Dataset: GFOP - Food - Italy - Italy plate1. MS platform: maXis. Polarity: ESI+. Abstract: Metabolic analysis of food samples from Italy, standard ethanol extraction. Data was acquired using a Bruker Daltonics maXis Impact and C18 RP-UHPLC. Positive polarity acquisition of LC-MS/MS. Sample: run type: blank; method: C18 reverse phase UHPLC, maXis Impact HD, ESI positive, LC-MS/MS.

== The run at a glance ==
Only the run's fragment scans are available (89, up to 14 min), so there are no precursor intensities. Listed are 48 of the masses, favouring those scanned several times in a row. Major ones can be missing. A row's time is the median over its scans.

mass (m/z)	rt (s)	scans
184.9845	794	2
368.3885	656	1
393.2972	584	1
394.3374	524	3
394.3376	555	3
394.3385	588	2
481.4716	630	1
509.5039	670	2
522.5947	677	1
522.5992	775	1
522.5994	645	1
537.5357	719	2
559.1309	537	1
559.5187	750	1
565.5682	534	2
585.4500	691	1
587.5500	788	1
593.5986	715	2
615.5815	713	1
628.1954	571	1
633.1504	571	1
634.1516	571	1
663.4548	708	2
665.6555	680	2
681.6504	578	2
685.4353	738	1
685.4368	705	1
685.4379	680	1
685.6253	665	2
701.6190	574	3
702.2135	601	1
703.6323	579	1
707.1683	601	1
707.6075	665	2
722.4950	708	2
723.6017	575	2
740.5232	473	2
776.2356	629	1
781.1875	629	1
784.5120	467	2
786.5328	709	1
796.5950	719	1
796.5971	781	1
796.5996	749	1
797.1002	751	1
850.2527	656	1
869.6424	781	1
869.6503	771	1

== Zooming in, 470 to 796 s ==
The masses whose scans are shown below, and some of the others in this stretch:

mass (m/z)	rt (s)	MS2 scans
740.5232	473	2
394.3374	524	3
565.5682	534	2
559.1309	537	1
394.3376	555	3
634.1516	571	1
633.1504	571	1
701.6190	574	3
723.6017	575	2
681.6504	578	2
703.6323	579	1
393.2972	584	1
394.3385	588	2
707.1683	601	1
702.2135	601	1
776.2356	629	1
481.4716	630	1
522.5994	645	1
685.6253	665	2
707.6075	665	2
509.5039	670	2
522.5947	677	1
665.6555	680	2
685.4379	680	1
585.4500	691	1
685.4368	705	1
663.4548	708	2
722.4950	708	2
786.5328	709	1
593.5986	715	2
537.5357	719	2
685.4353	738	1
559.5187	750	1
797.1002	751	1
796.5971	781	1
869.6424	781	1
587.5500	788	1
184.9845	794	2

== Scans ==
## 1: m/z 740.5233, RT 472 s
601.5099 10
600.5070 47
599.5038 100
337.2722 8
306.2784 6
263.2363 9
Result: [M+H]+ of PE 36:4, C41H74NO8P (rule-based lipid annotation). Sum composition; the individual chains are not resolved.
Peak assignments:
  263.2363 C18H31O+
  306.2784 C20H36NO+
  337.2722 C21H37O3+
  599.5038 C39H67O4+

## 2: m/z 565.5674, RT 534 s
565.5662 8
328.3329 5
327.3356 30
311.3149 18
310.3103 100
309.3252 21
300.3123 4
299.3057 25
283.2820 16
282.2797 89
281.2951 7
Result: Ion C36H73N2O2+, likely [M+H]+ of C36H72N2O2; structure open. Confidence 0.99. Likely class: Fatty Acyls.
Peak assignments:
  281.2951 C18H37N2+
  282.2797 C18H36NO+
  299.3057 C18H39N2O+
  309.3252 C20H41N2+
  310.3103 C20H40NO+
  327.3356 C20H43N2O+
  565.5662 C36H73N2O2+ (precursor)
Chance of each structure for C36H72N2O2 [M+H]+:
  N-[2-(hexadecanoylamino)ethyl]octadecanamide, CCCCCCCCCCCCCCCCCC(=O)NCCNC(=O)CCCCCCCCCCCCCCC 59%
  something else 41%

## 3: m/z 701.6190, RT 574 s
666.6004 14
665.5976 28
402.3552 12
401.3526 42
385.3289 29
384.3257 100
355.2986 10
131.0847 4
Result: Best ion formula, uncertain: C44H81N2O4+. Confidence 0.67. Likely class: Fatty Acyls.
Peak assignments:
  131.0847 C10H11+
  355.2986 C25H39O+
  384.3257 C26H42NO+
  401.3526 C26H45N2O+
  665.5976 C44H77N2O2+ (loss of 2 H2O)
  666.6004 C44H78N2O2+•
Chance of each structure for C44H80N2O4 [M+H]+:
  CCCCCCC(O)CCCCCCCCCCC(=O)NCc1cccc(CNC(=O)CCCCCCCCCCC(O)CCCCCC)c1 28%
  CCCCCCC(O)CCCCCCCCCCC(=O)NCc1ccc(CNC(=O)CCCCCCCCCCC(O)CCCCCC)cc1 17%
  CCCCCCCC(O)CCCCCCCCCC(=O)NCc1cccc(CNC(=O)CCCCCCCCCC(O)CCCCCCC)c1 3%
  something else 52%

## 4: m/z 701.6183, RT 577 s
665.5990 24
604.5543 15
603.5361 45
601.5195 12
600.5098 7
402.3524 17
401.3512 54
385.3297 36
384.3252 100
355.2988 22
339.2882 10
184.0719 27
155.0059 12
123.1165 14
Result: Ion C44H81N2O4+, likely [M+H]+ of C44H80N2O4; structure open. Confidence 0.73.
Peak assignments:
  123.1165 C9H15+
  339.2882 C21H39O3+
  355.2988 C25H39O+
  384.3252 C26H42NO+
  401.3512 C26H45N2O+
  665.5990 C44H77N2O2+ (loss of 2 H2O)
Chance of each structure for C44H80N2O4 [M+H]+:
  CCCCCCC(O)CCCCCCCCCCC(=O)NCc1cccc(CNC(=O)CCCCCCCCCCC(O)CCCCCC)c1 16%
  CCCCCCC(O)CCCCCCCCCCC(=O)NCc1ccc(CNC(=O)CCCCCCCCCCC(O)CCCCCC)cc1 7%
  something else 77%

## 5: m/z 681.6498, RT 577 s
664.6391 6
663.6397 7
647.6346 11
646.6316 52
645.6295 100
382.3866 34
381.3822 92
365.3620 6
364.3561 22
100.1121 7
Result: Tentatively CCCCCCC(O)CCCCCCCCCCC(=O)NCCCCCCNC(=O)CCCCCCCCCCC(O)CCCCCC or a related isomer (C42H84N2O4, [M+H]+). Confidence 0.51.
Peak assignments:
  100.1121 C6H14N+
  364.3561 C24H46NO+
  381.3822 C24H49N2O+
  645.6295 C42H81N2O2+ (loss of 2 H2O)
  663.6397 C42H83N2O3+ (loss of H2O)

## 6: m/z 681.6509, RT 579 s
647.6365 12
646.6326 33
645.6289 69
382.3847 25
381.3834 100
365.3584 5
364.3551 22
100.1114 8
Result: Tentatively CCCCCCC(O)CCCCCCCCCCC(=O)NCCCCCCNC(=O)CCCCCCCCCCC(O)CCCCCC or a related isomer (C42H84N2O4, [M+H]+). Confidence 0.51. Likely class: Fatty Acyls.
Peak assignments:
  100.1114 C6H14N+
  364.3551 C24H46NO+
  381.3834 C24H49N2O+
  645.6289 C42H81N2O2+ (loss of 2 H2O)

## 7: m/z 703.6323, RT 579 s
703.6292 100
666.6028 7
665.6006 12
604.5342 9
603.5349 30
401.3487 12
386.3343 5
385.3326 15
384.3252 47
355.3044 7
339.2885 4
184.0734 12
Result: Comes out with scan 5, and the two masses fit one molecule, C42H84N2O4, as [M+H]+ there and [M+Na]+ here. The ion is then C42H84N2NaO4+.
Peak assignments:
  339.2885 C21H39O3+
  401.3487 C24H46N2NaO+
  703.6292 C42H84N2NaO4+ (precursor)

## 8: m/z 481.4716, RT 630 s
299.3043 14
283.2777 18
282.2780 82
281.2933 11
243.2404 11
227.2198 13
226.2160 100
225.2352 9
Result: Ion C30H61N2O2+, likely [M+H]+ of C30H60N2O2; structure open. Confidence 0.97.
Peak assignments:
  226.2160 C14H28NO+
  243.2404 C14H31N2O+
  281.2933 C18H37N2+
  282.2780 C18H36NO+
  299.3043 C18H39N2O+
Chance of each structure for C30H60N2O2 [M+H]+:
  CCCCCCCCCCCCCCCC(=O)NCCNC(=O)CCCCCCCCCCC (in silico) 18%
  something else 82%

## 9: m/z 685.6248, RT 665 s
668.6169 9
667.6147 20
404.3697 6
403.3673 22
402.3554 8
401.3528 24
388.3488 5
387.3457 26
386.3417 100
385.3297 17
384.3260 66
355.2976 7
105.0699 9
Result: Best ion formula, uncertain: C44H81N2O3+. Confidence 0.59.
Peak assignments:
  105.0699 C8H9+
  355.2976 C25H39O+
  384.3260 C26H42NO+
  386.3417 C26H44NO+
  401.3528 C26H45N2O+
  403.3673 C26H47N2O+
  667.6147 C44H79N2O2+ (loss of H2O)
Chance of each structure for C44H80N2O3 [M+H]+:
  CCCCCCCCCCCCCCCCCC(=O)NCc1cccc(CNC(=O)CCCCCCCCCCC(O)CCCCCC)c1 26%
  something else 74%

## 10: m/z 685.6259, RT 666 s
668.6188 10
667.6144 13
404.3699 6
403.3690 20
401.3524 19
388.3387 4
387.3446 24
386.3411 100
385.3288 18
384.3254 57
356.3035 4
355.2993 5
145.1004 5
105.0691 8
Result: Best ion formula, uncertain: C44H81N2O3+. Confidence 0.59.
Peak assignments:
  105.0691 C8H9+
  145.1004 C11H13+
  355.2993 C25H39O+
  384.3254 C26H42NO+
  386.3411 C26H44NO+
  401.3524 C26H45N2O+
  403.3690 C26H47N2O+
  667.6144 C44H79N2O2+ (loss of H2O)
Chance of each structure for C44H80N2O3 [M+H]+:
  CCCCCCCCCCCCCCCCCC(=O)NCc1cccc(CNC(=O)CCCCCCCCCCC(O)CCCCCC)c1 26%
  something else 74%

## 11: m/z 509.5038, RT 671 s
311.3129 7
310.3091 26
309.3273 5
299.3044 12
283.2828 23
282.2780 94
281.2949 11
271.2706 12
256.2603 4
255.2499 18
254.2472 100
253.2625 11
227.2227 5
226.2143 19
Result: Tentatively N-[2-(tetradecanoylamino)ethyl]hexadecanamide, CCCCCCCCCCCCCCCC(=O)NCCNC(=O)CCCCCCCCCCCCC or a related isomer (C32H64N2O2, [M+H]+). Confidence 0.50. Likely class: Fatty Acyls.
Peak assignments:
  226.2143 C14H28NO+
  253.2625 C16H33N2+
  254.2472 C16H32NO+
  281.2949 C18H37N2+
  282.2780 C18H36NO+
  299.3044 C18H39N2O+
  309.3273 C20H41N2+
  310.3091 C20H40NO+

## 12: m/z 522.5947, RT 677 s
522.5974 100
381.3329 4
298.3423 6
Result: Best ion formula, uncertain: C36H76N+. A better scan would help confirm this.

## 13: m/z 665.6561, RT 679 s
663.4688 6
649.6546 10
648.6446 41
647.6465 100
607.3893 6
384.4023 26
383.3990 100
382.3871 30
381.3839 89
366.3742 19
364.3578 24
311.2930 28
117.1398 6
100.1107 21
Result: Ion C42H85N2O3+, likely [M+H]+ of C42H84N2O3; structure open. Confidence 0.99. Likely class: Fatty Acyls.
Peak assignments:
  100.1107 C6H14N+
  311.2930 C20H39O2+
  364.3578 C24H46NO+
  366.3742 C24H48NO+
  381.3839 C24H49N2O+
  383.3990 C24H51N2O+
  647.6465 C42H83N2O2+ (loss of H2O)
Chance of each structure for C42H84N2O3 [M+H]+:
  CCCCCCCCCCCCCCCCCC(=O)NCCCCCCNC(=O)CCCCCCCCCCC(O)CCCCCC (in silico) 19%
  something else 81%

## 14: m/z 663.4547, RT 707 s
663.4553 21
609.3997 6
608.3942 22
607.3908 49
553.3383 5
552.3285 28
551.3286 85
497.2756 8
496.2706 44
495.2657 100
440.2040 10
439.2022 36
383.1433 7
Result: Neutral formula C42H63O4P ([M+H]+); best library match Tris(2,4-di-tert-butylphenyl)phosphate, SMILES CC(C)(C)c1ccc(OP(=O)(Oc2ccc(C(C)(C)C)cc2C(C)(C)C)Oc2ccc(C(C)(C)C)cc2C(C)(C)C)c(C(C)(C)C)c1. Compound class: Organic acids and derivatives / Organic phosphoric acids and derivatives.
Peak assignments:
  439.2022 C26H32O4P+
  495.2657 C30H40O4P+
  551.3286 C34H48O4P+
  553.3383 C34H50O4P+
  607.3908 C38H56O4P+ (loss of C4H8)
  663.4553 C42H64O4P+ (precursor)

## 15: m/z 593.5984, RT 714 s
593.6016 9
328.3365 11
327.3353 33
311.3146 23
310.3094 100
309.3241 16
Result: [M+H]+ of C38H76N2O2; probably CCCCCCCCCCCCCCCCCC(=O)NCCNC(=O)CCCCCCCCCCCCCCCCC or a near isomer. Confidence 0.75.
Peak assignments:
  309.3241 C20H41N2+
  310.3094 C20H40NO+
  327.3353 C20H43N2O+
  593.6016 C38H77N2O2+ (precursor)

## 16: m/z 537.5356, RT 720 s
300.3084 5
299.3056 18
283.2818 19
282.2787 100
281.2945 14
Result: Tentatively N-[2-(hexadecanoylamino)ethyl]hexadecanamide, CCCCCCCCCCCCCCCC(=O)NCCNC(=O)CCCCCCCCCCCCCCC or a related isomer (C34H68N2O2, [M+H]+). Confidence 0.68.
Peak assignments:
  281.2945 C18H37N2+
  282.2787 C18H36NO+
  299.3056 C18H39N2O+

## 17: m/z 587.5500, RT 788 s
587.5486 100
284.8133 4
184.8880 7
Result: Composition C36H72N2NaO2+; not identified further. Another ion of the same compound would help confirm this.

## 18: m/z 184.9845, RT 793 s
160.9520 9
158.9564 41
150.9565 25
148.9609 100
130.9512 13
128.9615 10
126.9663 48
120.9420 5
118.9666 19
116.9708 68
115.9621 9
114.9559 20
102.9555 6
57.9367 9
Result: Reads as inorganic or metal-containing ion. Confidence 0.80.

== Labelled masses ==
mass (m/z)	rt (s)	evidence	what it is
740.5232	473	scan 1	PE 36:4, C41H74NO8P [M+H]+
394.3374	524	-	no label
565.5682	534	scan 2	probably C36H72N2O2 [M+H]+
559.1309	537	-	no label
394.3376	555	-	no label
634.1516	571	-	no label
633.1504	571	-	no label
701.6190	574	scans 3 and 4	probably C44H80N2O4 [M+H]+
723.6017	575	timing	probably [M+Na]+ of the molecule that gives 701.6190 (C44H80N2O4)
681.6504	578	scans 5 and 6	tentatively CCCCCCC(O)CCCCCCCCCCC(=O)NCCCCCCNC(=O)CCCCCCCCCCC(O)CCCCCC or an isomer, C42H84N2O4 [M+H]+, usually a lab contaminant
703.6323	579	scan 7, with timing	probably [M+Na]+ of the molecule that gives 681.6504 (C42H84N2O4), usually a lab contaminant
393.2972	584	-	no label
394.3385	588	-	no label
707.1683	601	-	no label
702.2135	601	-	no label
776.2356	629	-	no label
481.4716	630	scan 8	probably C30H60N2O2 [M+H]+
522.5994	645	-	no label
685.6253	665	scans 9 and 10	tentatively C44H81N2O3+
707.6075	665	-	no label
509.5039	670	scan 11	tentatively N-[2-(tetradecanoylamino)ethyl]hexadecanamide or an isomer, C32H64N2O2 [M+H]+, usually a lab contaminant
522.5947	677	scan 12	tentatively C36H76N+
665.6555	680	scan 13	probably C42H84N2O3 [M+H]+
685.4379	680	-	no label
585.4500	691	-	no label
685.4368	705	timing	probably [M+Na]+ of the molecule that gives 663.4548 (putatively Tris(2,4-di-tert-butylphenyl)phosphate), usually a lab contaminant
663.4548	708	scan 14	putatively Tris(2,4-di-tert-butylphenyl)phosphate, C42H63O4P [M+H]+, usually a lab contaminant
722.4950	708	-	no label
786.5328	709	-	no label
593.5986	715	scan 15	likely CCCCCCCCCCCCCCCCCC(=O)NCCNC(=O)CCCCCCCCCCCCCCCCC or an isomer, C38H76N2O2 [M+H]+, usually a lab contaminant
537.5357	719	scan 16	tentatively N-[2-(hexadecanoylamino)ethyl]hexadecanamide or an isomer, C34H68N2O2 [M+H]+, usually a lab contaminant
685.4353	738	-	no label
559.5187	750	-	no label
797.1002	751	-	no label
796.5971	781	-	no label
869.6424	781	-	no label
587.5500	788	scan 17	probably C36H72N2NaO2+
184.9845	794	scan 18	probably an inorganic or metal-containing ion

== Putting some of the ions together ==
- At 574 s, 2 masses probably come from one molecule, C44H80N2O4: 701.6190 [M+H]+ and 723.6017 [M+Na]+.
- At 578 s, 2 masses probably come from one molecule, tentatively CCCCCCC(O)CCCCCCCCCCC(=O)NCCCCCCNC(=O)CCCCCCCCCCC(O)CCCCCC or an isomer (C42H84N2O4), usually a lab contaminant: 681.6504 [M+H]+ and 703.6323 [M+Na]+.
- At 708 s, 2 masses probably come from one molecule, putatively Tris(2,4-di-tert-butylphenyl)phosphate (C42H63O4P), usually a lab contaminant: 663.4548 [M+H]+ and 685.4368 [M+Na]+.